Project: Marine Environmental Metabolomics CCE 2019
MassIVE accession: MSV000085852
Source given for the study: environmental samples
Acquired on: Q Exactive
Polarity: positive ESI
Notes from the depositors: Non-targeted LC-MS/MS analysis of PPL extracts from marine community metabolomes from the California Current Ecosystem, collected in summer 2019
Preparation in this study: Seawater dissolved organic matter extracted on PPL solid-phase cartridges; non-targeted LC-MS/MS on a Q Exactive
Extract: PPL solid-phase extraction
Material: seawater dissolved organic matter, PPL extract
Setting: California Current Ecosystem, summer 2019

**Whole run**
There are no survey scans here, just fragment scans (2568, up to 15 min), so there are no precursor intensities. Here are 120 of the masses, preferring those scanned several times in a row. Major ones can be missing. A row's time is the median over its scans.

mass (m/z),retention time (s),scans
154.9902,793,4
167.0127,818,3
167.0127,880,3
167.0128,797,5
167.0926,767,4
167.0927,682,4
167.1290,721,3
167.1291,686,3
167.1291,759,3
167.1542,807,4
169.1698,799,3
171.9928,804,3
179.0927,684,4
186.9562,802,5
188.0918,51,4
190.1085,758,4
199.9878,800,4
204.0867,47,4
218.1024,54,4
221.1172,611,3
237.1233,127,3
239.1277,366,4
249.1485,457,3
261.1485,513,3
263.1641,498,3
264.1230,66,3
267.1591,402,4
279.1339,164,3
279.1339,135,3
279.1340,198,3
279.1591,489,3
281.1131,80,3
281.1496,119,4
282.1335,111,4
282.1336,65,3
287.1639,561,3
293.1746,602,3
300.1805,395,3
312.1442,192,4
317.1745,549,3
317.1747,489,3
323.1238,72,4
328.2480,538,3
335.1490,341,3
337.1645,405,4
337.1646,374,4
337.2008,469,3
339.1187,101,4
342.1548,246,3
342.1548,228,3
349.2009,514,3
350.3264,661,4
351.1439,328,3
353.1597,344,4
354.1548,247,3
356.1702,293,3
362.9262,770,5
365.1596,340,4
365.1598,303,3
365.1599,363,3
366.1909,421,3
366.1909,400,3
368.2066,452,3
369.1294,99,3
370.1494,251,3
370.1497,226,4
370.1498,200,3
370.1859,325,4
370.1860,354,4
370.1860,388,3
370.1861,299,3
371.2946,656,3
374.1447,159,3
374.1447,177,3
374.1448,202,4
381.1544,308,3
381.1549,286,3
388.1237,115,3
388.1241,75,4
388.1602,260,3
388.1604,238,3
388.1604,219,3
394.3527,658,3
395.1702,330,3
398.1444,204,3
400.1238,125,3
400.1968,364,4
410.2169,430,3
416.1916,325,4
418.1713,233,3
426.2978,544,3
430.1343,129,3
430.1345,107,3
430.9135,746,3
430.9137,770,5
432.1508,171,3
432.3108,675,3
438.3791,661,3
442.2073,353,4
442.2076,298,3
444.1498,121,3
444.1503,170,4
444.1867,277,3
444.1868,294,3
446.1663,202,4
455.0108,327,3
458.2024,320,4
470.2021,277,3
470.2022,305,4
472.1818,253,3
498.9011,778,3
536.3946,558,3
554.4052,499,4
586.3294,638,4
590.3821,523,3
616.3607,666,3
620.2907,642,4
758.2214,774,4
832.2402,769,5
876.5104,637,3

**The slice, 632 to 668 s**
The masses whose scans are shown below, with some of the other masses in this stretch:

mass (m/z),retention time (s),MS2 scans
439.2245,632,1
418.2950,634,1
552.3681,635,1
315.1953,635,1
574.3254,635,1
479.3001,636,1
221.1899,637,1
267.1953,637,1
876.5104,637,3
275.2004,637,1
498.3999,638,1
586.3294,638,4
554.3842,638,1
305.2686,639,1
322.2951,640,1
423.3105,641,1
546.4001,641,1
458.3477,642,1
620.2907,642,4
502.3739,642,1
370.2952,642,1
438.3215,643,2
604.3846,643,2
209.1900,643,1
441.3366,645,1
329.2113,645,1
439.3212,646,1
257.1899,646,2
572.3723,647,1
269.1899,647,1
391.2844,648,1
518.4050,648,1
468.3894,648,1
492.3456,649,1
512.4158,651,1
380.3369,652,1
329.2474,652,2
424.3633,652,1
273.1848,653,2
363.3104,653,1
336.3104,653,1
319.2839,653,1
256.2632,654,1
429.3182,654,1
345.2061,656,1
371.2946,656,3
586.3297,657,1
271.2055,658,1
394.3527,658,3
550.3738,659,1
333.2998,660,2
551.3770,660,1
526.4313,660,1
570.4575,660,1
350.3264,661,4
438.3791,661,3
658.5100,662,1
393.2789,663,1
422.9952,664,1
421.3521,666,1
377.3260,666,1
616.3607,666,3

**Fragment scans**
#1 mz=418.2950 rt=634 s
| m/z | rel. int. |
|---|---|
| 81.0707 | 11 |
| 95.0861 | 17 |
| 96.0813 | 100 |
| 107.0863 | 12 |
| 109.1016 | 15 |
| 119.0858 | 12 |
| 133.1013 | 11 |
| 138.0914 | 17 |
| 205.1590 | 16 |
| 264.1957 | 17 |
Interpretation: Composition C25H40NO4+; not identified further. Confidence 0.98.
Fragment ions: 81.0707 = C6H9+ | 95.0861 = C7H11+ | 96.0813 = C6H10N+ | 107.0863 = C8H11+ | 109.1016 = C8H13+ | 119.0858 = C9H11+ | 138.0914 = C8H12NO+ | 205.1590 = C14H21O+ | 264.1957 = C16H26NO2+ loss of C9H14O2

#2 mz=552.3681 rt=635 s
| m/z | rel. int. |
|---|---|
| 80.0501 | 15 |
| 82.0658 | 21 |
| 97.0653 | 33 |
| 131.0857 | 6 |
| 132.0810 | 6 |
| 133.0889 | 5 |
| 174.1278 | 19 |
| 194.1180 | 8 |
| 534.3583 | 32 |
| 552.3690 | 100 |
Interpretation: Composition C34H50NO5+; not identified further. Confidence 0.91.
Fragment ions: 80.0501 = C5H6N+ | 82.0658 = C5H8N+ | 97.0653 = C6H9O+ | 131.0857 = C10H11+ | 132.0810 = C9H10N+ | 174.1278 = C12H16N+ | 194.1180 = C11H16NO2+ | 534.3583 = C34H48NO4+ loss of H2O | 552.3690 = C34H50NO5+ (precursor)

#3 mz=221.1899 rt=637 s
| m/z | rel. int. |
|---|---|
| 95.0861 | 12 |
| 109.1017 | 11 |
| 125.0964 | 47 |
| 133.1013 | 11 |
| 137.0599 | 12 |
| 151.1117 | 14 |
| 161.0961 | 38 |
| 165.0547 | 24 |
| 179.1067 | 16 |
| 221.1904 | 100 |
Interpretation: C15H25O+; most likely C15H24O as [M+H]+. No structure assigned. Confidence 0.98.
Fragment ions: 95.0861 = C7H11+ loss of C8H14O | 109.1017 = C8H13+ loss of C7H12O | 125.0964 = C8H13O+ loss of C7H12 | 151.1117 = C10H15O+ loss of C5H10 | 221.1904 = C15H25O+ (precursor)

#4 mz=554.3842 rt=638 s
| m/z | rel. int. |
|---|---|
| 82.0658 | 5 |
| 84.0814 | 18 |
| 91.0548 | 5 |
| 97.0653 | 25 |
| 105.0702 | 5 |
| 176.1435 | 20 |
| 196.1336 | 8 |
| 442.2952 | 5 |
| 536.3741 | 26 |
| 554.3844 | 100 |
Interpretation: Composition C34H52NO5+; not identified further. Confidence 0.98.
Fragment ions: 82.0658 = C5H8N+ | 84.0814 = C5H10N+ | 91.0548 = C7H7+ | 97.0653 = C6H9O+ | 105.0702 = C8H9+ | 176.1435 = C12H18N+ | 196.1336 = C11H18NO2+ | 442.2952 = C27H40NO4+ loss of C7H12O | 536.3741 = C34H50NO4+ loss of H2O | 554.3844 = C34H52NO5+ (precursor)

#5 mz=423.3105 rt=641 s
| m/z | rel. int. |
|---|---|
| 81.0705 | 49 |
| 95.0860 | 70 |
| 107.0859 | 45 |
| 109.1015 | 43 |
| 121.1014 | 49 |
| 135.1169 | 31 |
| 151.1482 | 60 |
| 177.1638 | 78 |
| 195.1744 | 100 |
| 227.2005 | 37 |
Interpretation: C25H43O5+; most likely C25H42O5 as [M+H]+. No structure assigned. Confidence 0.88.
Fragment ions: 81.0705 = C6H9+ | 95.0860 = C7H11+ | 107.0859 = C8H11+ | 109.1015 = C8H13+ | 135.1169 = C10H15+ | 151.1482 = C11H19+ | 177.1638 = C13H21+ | 195.1744 = C13H23O+ | 227.2005 = C14H27O2+ loss of C11H16O3

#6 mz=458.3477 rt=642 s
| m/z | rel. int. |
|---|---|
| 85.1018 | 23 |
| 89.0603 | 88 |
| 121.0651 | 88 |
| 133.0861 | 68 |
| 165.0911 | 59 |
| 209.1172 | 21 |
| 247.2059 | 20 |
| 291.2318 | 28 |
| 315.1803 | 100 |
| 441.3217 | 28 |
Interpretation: C25H48NO6+; most likely C25H44O6 as [M+NH4]+. No structure assigned. Confidence 0.99.
Chance of each structure for C25H44O6 [M+NH4]+: CCCCCCC(C)(C)c1ccc(OCCOCCOCCOCCOCCO)cc1 28% | CCCCCCCCCc1ccc(OCCOCCOCCOCCOCCO)cc1 14% | other 58%
Fragment ions: 85.1018 = C6H13+ | 121.0651 = C8H9O+ | 165.0911 = C10H13O2+ | 209.1172 = C12H17O3+ | 247.2059 = C17H27O+ | 315.1803 = C16H27O6+ loss of C9H21N | 441.3217 = C25H45O6+ loss of NH3

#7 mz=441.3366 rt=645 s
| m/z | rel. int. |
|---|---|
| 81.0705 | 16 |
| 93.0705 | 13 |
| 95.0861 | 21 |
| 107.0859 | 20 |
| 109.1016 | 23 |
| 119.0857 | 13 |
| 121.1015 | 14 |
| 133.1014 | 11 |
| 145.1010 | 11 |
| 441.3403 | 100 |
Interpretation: Tentative formulas, best first: C29H45O3+ 0.80. Assuming C29H45O3+: peaks explained: 119.0857 C9H11+, 109.1016 C8H13+, 107.0859 C8H11+, 95.0861 C7H11+, 93.0705 C7H9+, 81.0705 C6H9+.

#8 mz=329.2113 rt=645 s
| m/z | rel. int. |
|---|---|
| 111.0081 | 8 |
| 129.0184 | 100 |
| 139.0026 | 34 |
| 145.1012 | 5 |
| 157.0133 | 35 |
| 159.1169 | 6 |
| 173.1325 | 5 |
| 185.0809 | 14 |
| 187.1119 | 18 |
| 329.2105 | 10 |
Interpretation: C21H29O3+; most likely C21H28O3 as [M+H]+. No structure assigned. Much of the strong signal is not assigned to this ion.

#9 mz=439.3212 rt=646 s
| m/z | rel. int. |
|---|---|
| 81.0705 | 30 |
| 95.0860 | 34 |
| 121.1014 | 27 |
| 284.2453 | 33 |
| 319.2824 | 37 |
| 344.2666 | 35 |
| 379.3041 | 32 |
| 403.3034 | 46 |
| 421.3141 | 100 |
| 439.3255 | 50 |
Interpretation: Low-mass fragments fit 95.0860 C7H11+, 81.0705 C6H9+.

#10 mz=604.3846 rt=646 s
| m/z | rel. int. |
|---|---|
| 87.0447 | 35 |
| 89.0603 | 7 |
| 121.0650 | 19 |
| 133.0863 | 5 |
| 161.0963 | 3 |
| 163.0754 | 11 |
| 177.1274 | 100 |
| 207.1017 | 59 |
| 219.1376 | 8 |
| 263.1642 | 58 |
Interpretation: Likely Cc1cc(CCC(=O)OCCOCCOCCOC(=O)CCc2cc(C)c(O)c(C(C)(C)C)c2)cc(C(C)(C)C)c1O (C34H50O8, [M+NH4]+). Confidence 0.82. Class: Benzene and substituted derivatives.
Chance of each structure for C34H50O8 [M+NH4]+: Cc1cc(CCC(=O)OCCOCCOCCOC(=O)CCc2cc(C)c(O)c(C(C)(C)C)c2)cc(C(C)(C)C)c1O 82% | other 18%
Fragment ions: 87.0447 = C4H7O2+ | 121.0650 = C8H9O+ | 163.0754 = C10H11O2+ | 177.1274 = C12H17O+ from *Cc1cc(C)c(O)c(C(C)(C)C)c1 | 207.1017 = C12H15O3+ | 219.1376 = C14H19O2+ from *C(=O)CCc1cc(C)c(O)c(C(C)(C)C)c1 | 263.1642 = C16H23O3+ from *CCOC(=O)CCc1cc(C)c(O)c(C(C)(C)C)c1

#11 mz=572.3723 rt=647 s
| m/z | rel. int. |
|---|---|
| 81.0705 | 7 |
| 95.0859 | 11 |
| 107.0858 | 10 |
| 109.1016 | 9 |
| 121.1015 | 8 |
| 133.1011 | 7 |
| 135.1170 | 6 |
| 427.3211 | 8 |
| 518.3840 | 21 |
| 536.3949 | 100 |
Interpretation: Low-mass fragments fit 135.1170 C10H15+, 109.1016 C8H13+, 107.0858 C8H11+, 95.0859 C7H11+, 81.0705 C6H9+.

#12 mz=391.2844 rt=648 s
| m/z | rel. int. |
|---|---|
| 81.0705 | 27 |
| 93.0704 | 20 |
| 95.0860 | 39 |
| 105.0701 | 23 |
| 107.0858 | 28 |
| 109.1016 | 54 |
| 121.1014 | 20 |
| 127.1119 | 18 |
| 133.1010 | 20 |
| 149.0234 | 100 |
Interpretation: C24H39O4+; most likely C24H38O4 as [M+H]+. No structure assigned. Confidence 0.83.
Fragment ions: 81.0705 = C6H9+ | 93.0704 = C7H9+ | 95.0860 = C7H11+ | 105.0701 = C8H9+ | 107.0858 = C8H11+ | 109.1016 = C8H13+ | 127.1119 = C8H15O+ | 149.0234 = C8H5O3+

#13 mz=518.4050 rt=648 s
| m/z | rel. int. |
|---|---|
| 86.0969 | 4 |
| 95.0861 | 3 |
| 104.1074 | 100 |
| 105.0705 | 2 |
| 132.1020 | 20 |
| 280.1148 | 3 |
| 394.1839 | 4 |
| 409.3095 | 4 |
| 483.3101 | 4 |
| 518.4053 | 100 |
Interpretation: Tentatively LDGCC 18:0, CCCCCCCCCCCCCCCCCC(=O)OCC(O)COC(OCC[N+](C)(C)C)C(=O)[O-] or a related isomer (C28H55NO7, [M+H]+). Confidence 0.59.
Fragment ions: 86.0969 = C5H12N+ | 104.1074 = C5H14NO+ | 132.1020 = C6H14NO2+ | 518.4053 = C28H56NO7+ (precursor)

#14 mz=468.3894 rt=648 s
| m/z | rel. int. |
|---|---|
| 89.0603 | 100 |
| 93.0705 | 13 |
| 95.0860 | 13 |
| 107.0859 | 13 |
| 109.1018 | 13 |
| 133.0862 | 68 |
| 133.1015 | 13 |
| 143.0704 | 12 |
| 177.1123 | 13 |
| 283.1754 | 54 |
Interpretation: C24H54NO7+; most likely C24H50O7 as [M+NH4]+. No structure assigned. Confidence 0.88. Class: Organooxygen compounds. A better scan would help confirm this.
Chance of each structure for C24H50O7 [M+NH4]+: Hexaethylene glycol monododecyl ether, CCCCCCCCCCCCOCCOCCOCCOCCOCCOCCO 37% | other 63%
Fragment ions: 93.0705 = C7H9+ | 95.0860 = C7H11+ | 107.0859 = C8H11+ | 109.1018 = C8H13+ | 143.0704 = C7H11O3+ | 283.1754 = C12H27O7+ loss of C12H27N

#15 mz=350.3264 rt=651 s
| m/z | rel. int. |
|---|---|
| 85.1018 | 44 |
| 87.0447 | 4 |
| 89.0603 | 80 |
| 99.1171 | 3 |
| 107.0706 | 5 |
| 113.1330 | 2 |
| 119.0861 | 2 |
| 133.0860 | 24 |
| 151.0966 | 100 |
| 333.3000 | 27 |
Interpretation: Tentatively 2-[2-(2-tridecoxyethoxy)ethoxy]ethanol, CCCCCCCCCCCCCOCCOCCOCCO or a related isomer (C19H40O4, [M+NH4]+). Confidence 0.57. Class: Organooxygen compounds.
Fragment ions: 85.1018 = C6H13+ | 87.0447 = C4H7O2+ | 107.0706 = C4H11O3+ | 151.0966 = C6H15O4+ loss of C13H29N | 333.3000 = C19H41O4+ loss of NH3

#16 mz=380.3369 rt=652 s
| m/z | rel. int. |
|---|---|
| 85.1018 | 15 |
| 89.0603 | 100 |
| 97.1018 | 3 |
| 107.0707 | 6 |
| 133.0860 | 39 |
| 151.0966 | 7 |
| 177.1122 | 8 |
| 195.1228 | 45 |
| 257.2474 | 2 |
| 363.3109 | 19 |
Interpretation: Likely 3,6,9,12-Tetraoxatetracosan-1-ol, CCCCCCCCCCCCOCCOCCOCCOCCO or a close isomer (C20H42O5, [M+NH4]+). Confidence 0.83. Class: Organooxygen compounds.
Fragment ions: 85.1018 = C6H13+ | 107.0707 = C4H11O3+ | 151.0966 = C6H15O4+ | 195.1228 = C8H19O5+ loss of C12H27N | 363.3109 = C20H43O5+ loss of NH3

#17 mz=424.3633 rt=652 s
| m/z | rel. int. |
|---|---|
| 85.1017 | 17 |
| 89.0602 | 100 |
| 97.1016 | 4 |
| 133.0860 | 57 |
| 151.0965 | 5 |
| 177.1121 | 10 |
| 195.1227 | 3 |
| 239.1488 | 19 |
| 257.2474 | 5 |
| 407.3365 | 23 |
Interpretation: Likely Laureth-5, CCCCCCCCCCCCOCCOCCOCCOCCOCCO or a close isomer (C22H46O6, [M+NH4]+). Confidence 0.82.
Fragment ions: 85.1017 = C6H13+ | 151.0965 = C6H15O4+ | 239.1488 = C10H23O6+ loss of C12H27N | 407.3365 = C22H47O6+ loss of NH3

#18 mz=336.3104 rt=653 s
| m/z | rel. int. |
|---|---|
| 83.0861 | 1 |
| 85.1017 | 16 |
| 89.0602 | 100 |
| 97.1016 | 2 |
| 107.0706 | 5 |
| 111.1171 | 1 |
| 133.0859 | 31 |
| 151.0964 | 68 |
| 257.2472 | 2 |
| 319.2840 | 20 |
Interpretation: Likely Triethylene Glycol Monododecyl Ether, CCCCCCCCCCCCOCCOCCOCCO or a close isomer (C18H38O4, [M+NH4]+). Confidence 0.72. Class: Organooxygen compounds.
Fragment ions: 85.1017 = C6H13+ | 107.0706 = C4H11O3+ | 151.0964 = C6H15O4+ loss of C12H27N | 319.2840 = C18H39O4+ loss of NH3

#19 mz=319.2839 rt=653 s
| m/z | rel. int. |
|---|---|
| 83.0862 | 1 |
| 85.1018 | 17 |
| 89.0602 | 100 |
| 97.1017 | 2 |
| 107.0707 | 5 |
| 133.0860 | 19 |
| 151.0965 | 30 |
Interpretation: Appears at about the same time as scan 18, and together they fit one molecule, C18H38O4, as [M+NH4]+ there and [M+H]+ here. [M+H]+, C18H38O4, C(COCCOCCO)OCCCCCCCCCCCC, Triethylene Glycol Monododecyl Ether [level 2] Branching and double-bond position are not determined by this spectrum.
Fragment ions: 85.1018 = C6H13+ | 97.1017 = C7H13+ | 107.0707 = C4H11O3+ | 151.0965 = C6H15O4+ loss of C12H24

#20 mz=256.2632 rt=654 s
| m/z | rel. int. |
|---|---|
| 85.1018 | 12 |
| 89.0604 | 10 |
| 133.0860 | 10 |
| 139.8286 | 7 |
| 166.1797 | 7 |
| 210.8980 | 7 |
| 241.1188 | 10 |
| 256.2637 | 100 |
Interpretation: Composition C16H34NO+; not identified further. A better scan would help confirm this.

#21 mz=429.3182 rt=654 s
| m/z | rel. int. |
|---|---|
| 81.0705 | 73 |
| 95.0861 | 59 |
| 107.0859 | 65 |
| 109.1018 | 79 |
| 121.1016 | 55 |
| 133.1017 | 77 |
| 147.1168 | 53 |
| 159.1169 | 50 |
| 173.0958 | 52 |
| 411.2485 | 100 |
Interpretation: Appears at about the same time as scan 17, and together they fit one molecule, C22H46O6, as [M+NH4]+ there and [M+Na]+ here. Going by this scan only: Low-mass fragments fit 147.1168 C11H15+, 109.1018 C8H13+, 107.0859 C8H11+, 95.0861 C7H11+, 81.0705 C6H9+.

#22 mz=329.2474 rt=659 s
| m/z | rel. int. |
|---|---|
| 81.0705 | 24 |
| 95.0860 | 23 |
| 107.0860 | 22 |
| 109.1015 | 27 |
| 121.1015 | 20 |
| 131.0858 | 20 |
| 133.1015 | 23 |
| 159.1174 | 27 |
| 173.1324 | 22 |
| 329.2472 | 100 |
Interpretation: Composition C22H33O2+; not identified further. Confidence 1.00.
Fragment ions: 81.0705 = C6H9+ | 95.0860 = C7H11+ | 107.0860 = C8H11+ | 109.1015 = C8H13+ | 131.0858 = C10H11+ loss of C12H22O2 | 173.1324 = C13H17+ loss of C9H16O2 | 329.2472 = C22H33O2+ (precursor)

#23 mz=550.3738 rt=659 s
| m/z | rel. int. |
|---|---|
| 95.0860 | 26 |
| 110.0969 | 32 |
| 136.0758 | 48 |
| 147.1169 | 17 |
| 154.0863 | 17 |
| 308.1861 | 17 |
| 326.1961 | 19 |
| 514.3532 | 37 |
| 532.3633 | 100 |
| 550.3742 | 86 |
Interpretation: Tentative composition C31H52NO7+. Confidence 0.88.
Fragment ions: 95.0860 = C7H11+ | 110.0969 = C7H12N+ | 136.0758 = C8H10NO+ | 147.1169 = C11H15+ | 154.0863 = C8H12NO2+ | 308.1861 = C17H26NO4+ | 326.1961 = C17H28NO5+ | 514.3532 = C31H48NO5+ loss of 2 H2O | 532.3633 = C31H50NO6+ loss of H2O | 550.3742 = C31H52NO7+ (precursor)

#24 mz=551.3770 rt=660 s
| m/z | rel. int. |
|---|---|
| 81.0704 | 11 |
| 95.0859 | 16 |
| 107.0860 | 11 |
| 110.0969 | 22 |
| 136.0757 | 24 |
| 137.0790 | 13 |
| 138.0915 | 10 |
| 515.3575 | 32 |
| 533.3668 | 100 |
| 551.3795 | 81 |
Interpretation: Tentative composition C31H52NO7+. The selected precursor is its M+1 isotope peak.

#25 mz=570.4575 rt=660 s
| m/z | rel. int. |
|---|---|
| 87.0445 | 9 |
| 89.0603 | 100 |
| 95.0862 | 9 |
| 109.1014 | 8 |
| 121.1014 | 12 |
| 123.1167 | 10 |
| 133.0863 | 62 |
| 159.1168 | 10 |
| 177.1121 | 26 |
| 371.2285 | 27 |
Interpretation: C29H64NO9+; most likely C29H60O9 as [M+NH4]+. No structure assigned. Confidence 0.89. Class: Organooxygen compounds.
Fragment ions: 87.0445 = C4H7O2+ | 89.0603 = C4H9O2+ | 95.0862 = C7H11+ | 109.1014 = C8H13+ | 123.1167 = C9H15+ | 177.1121 = C8H17O4+ | 371.2285 = C16H35O9+ loss of C13H29N

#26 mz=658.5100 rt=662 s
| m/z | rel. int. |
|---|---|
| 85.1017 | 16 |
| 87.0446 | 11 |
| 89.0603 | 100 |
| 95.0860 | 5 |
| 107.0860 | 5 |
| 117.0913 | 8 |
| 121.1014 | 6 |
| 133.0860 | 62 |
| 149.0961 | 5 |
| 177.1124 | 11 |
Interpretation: C33H72NO11+; most likely C33H68O11 as [M+NH4]+. No structure assigned. Confidence 0.74. Class: Organooxygen compounds.
Chance of each structure for C33H68O11 [M+NH4]+: C13-Alcohol-10-ethoxylate, CCCCCCCCCCCCCOCCOCCOCCOCCOCCOCCOCCOCCOCCOCCO 22% | CCCCCCCCCCCC(C)OCCOCCOCCOCCOCCOCCOCCOCCOCCOCCO 20% | CC(C)CCCCCCCCCCOCCOCCOCCOCCOCCOCCOCCOCCOCCOCCO 5% | other 53%
Fragment ions: 85.1017 = C6H13+ | 87.0446 = C4H7O2+ | 89.0603 = C4H9O2+ | 95.0860 = C7H11+ | 107.0860 = C8H11+ | 117.0913 = C6H13O2+ | 149.0961 = C10H13O+ | 177.1124 = C8H17O4+

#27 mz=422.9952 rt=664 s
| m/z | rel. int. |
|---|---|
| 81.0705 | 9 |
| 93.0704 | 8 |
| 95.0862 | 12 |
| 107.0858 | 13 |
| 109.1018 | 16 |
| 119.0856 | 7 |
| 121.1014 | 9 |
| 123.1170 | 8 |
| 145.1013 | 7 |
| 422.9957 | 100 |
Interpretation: Tentative formulas, best first: C14H17BrClN2O6+ 0.35. Low-mass fragments fit 123.1170 C9H15+, 119.0856 C9H11+, 109.1018 C8H13+, 107.0858 C8H11+, 95.0862 C7H11+, 93.0704 C7H9+, 81.0705 C6H9+.

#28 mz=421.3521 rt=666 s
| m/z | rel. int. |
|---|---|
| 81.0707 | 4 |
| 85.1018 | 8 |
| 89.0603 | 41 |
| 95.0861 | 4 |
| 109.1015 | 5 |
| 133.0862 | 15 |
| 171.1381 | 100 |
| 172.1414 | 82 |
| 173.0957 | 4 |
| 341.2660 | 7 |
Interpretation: C23H49O6+; most likely C23H48O6 as [M+H]+. No structure assigned. Confidence 0.74.
Chance of each structure for C23H48O6 [M+H]+: 2-[2-[2-[2-(2-tridecoxyethoxy)ethoxy]ethoxy]ethoxy]ethanol, CCCCCCCCCCCCCOCCOCCOCCOCCOCCO 26% | other 74%
Fragment ions: 81.0707 = C6H9+ | 85.1018 = C6H13+ | 109.1015 = C8H13+ | 171.1381 = C10H19O2+

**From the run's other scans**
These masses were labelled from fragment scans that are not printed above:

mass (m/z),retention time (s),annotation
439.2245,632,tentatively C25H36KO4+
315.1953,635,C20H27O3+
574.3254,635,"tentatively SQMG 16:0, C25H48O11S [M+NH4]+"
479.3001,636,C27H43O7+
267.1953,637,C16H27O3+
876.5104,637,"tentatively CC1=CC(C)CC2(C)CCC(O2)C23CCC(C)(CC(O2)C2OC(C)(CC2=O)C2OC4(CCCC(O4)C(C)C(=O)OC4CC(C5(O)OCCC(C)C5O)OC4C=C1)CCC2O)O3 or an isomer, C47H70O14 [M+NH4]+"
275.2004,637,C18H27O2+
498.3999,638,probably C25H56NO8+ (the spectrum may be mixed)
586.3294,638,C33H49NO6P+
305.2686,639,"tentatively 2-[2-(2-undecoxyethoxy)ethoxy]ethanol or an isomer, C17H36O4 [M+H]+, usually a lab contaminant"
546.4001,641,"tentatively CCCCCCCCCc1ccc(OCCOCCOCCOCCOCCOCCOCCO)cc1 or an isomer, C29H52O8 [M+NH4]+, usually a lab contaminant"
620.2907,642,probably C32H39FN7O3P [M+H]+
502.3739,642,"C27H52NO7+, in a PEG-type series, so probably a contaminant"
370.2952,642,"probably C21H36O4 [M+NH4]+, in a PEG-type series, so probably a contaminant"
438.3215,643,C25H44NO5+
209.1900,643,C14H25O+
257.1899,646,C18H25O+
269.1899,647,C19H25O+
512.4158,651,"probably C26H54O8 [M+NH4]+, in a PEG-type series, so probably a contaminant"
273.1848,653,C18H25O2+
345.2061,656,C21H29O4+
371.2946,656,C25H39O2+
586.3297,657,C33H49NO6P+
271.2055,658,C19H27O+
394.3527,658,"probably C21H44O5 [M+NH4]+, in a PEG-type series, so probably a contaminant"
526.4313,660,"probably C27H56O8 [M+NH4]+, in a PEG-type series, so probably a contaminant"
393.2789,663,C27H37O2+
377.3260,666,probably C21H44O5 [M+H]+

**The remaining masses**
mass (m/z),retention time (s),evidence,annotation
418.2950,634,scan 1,C25H40NO4+
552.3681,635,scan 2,C34H50NO5+
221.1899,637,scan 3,probably C15H24O [M+H]+
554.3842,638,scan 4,C34H52NO5+
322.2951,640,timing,"probably [M+NH4]+ of the molecule that gives 305.2686 (tentatively 2-[2-(2-undecoxyethoxy)ethoxy]ethanol or an isomer), usually a lab contaminant"
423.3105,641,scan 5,probably C25H42O5 [M+H]+
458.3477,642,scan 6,"probably C25H44O6 [M+NH4]+, in a PEG-type series, so probably a contaminant"
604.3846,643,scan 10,"likely Cc1cc(CCC(=O)OCCOCCOCCOC(=O)CCc2cc(C)c(O)c(C(C)(C)C)c2)cc(C(C)(C)C)c1O, C34H50O8 [M+NH4]+, usually a lab contaminant"
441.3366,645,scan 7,unassigned
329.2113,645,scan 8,probably C21H28O3 [M+H]+ (the spectrum may be mixed)
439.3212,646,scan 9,unassigned
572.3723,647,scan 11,unassigned
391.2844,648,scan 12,probably C24H38O4 [M+H]+
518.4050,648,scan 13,"tentatively LDGCC 18:0 or an isomer, C28H55NO7 [M+H]+"
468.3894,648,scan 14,"probably C24H50O7 [M+NH4]+, in a PEG-type series, so probably a contaminant"
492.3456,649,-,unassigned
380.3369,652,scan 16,"likely 3,6,9,12-Tetraoxatetracosan-1-ol or an isomer, C20H42O5 [M+NH4]+, usually a lab contaminant"
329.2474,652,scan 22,C22H33O2+
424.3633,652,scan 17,"likely Laureth-5 or an isomer, C22H46O6 [M+NH4]+, usually a lab contaminant"
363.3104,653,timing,"probably [M+H]+ of the molecule that gives 380.3369 (likely 3,6,9,12-Tetraoxatetracosan-1-ol or an isomer), usually a lab contaminant"
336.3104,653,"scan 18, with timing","probably [M+NH4]+ of the molecule that gives 319.2839 (putatively Triethylene Glycol Monododecyl Ether or an isomer), usually a lab contaminant"
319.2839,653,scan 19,"putatively Triethylene Glycol Monododecyl Ether or an isomer, C18H38O4 [M+H]+, usually a lab contaminant"
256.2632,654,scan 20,probably C16H34NO+
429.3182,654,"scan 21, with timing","probably [M+Na]+ of the molecule that gives 424.3633 (likely Laureth-5 or an isomer), usually a lab contaminant"
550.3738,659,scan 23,tentatively C31H52NO7+
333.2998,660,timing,"probably [M+H]+ of the molecule that gives 350.3264 (tentatively 2-[2-(2-tridecoxyethoxy)ethoxy]ethanol or an isomer), usually a lab contaminant"
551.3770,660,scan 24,perhaps an isotope peak of C31H52NO7+
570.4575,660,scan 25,"probably C29H60O9 [M+NH4]+, in a PEG-type series, so probably a contaminant"
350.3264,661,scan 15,"tentatively 2-[2-(2-tridecoxyethoxy)ethoxy]ethanol or an isomer, C19H40O4 [M+NH4]+, usually a lab contaminant"
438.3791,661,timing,probably [M+NH4]+ of the molecule that gives 421.3521 (C23H48O6)
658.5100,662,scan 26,probably C33H68O11 [M+NH4]+
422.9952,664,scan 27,unassigned
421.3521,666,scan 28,probably C23H48O6 [M+H]+
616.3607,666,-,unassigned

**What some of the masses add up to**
- At 639 s, 2 masses probably come from one molecule, tentatively 2-[2-(2-undecoxyethoxy)ethoxy]ethanol or an isomer (C17H36O4), usually a lab contaminant: 305.2686 [M+H]+ and 322.2951 [M+NH4]+.
- At 652 s, 2 masses probably come from one molecule, likely 3,6,9,12-Tetraoxatetracosan-1-ol or an isomer (C20H42O5), usually a lab contaminant: 380.3369 [M+NH4]+ and 363.3104 [M+H]+.
- At 652 s, 2 masses probably come from one molecule, likely Laureth-5 or an isomer (C22H46O6), usually a lab contaminant: 424.3633 [M+NH4]+ and 429.3182 [M+Na]+.
- At 653 s, 2 masses probably come from one molecule, putatively Triethylene Glycol Monododecyl Ether or an isomer (C18H38O4), usually a lab contaminant: 319.2839 [M+H]+ and 336.3104 [M+NH4]+.
- At 661 s, 2 masses probably come from one molecule, tentatively 2-[2-(2-tridecoxyethoxy)ethoxy]ethanol or an isomer (C19H40O4), usually a lab contaminant: 350.3264 [M+NH4]+ and 333.2998 [M+H]+.
- At 666 s, 2 masses probably come from one molecule, C23H48O6: 421.3521 [M+H]+ and 438.3791 [M+NH4]+.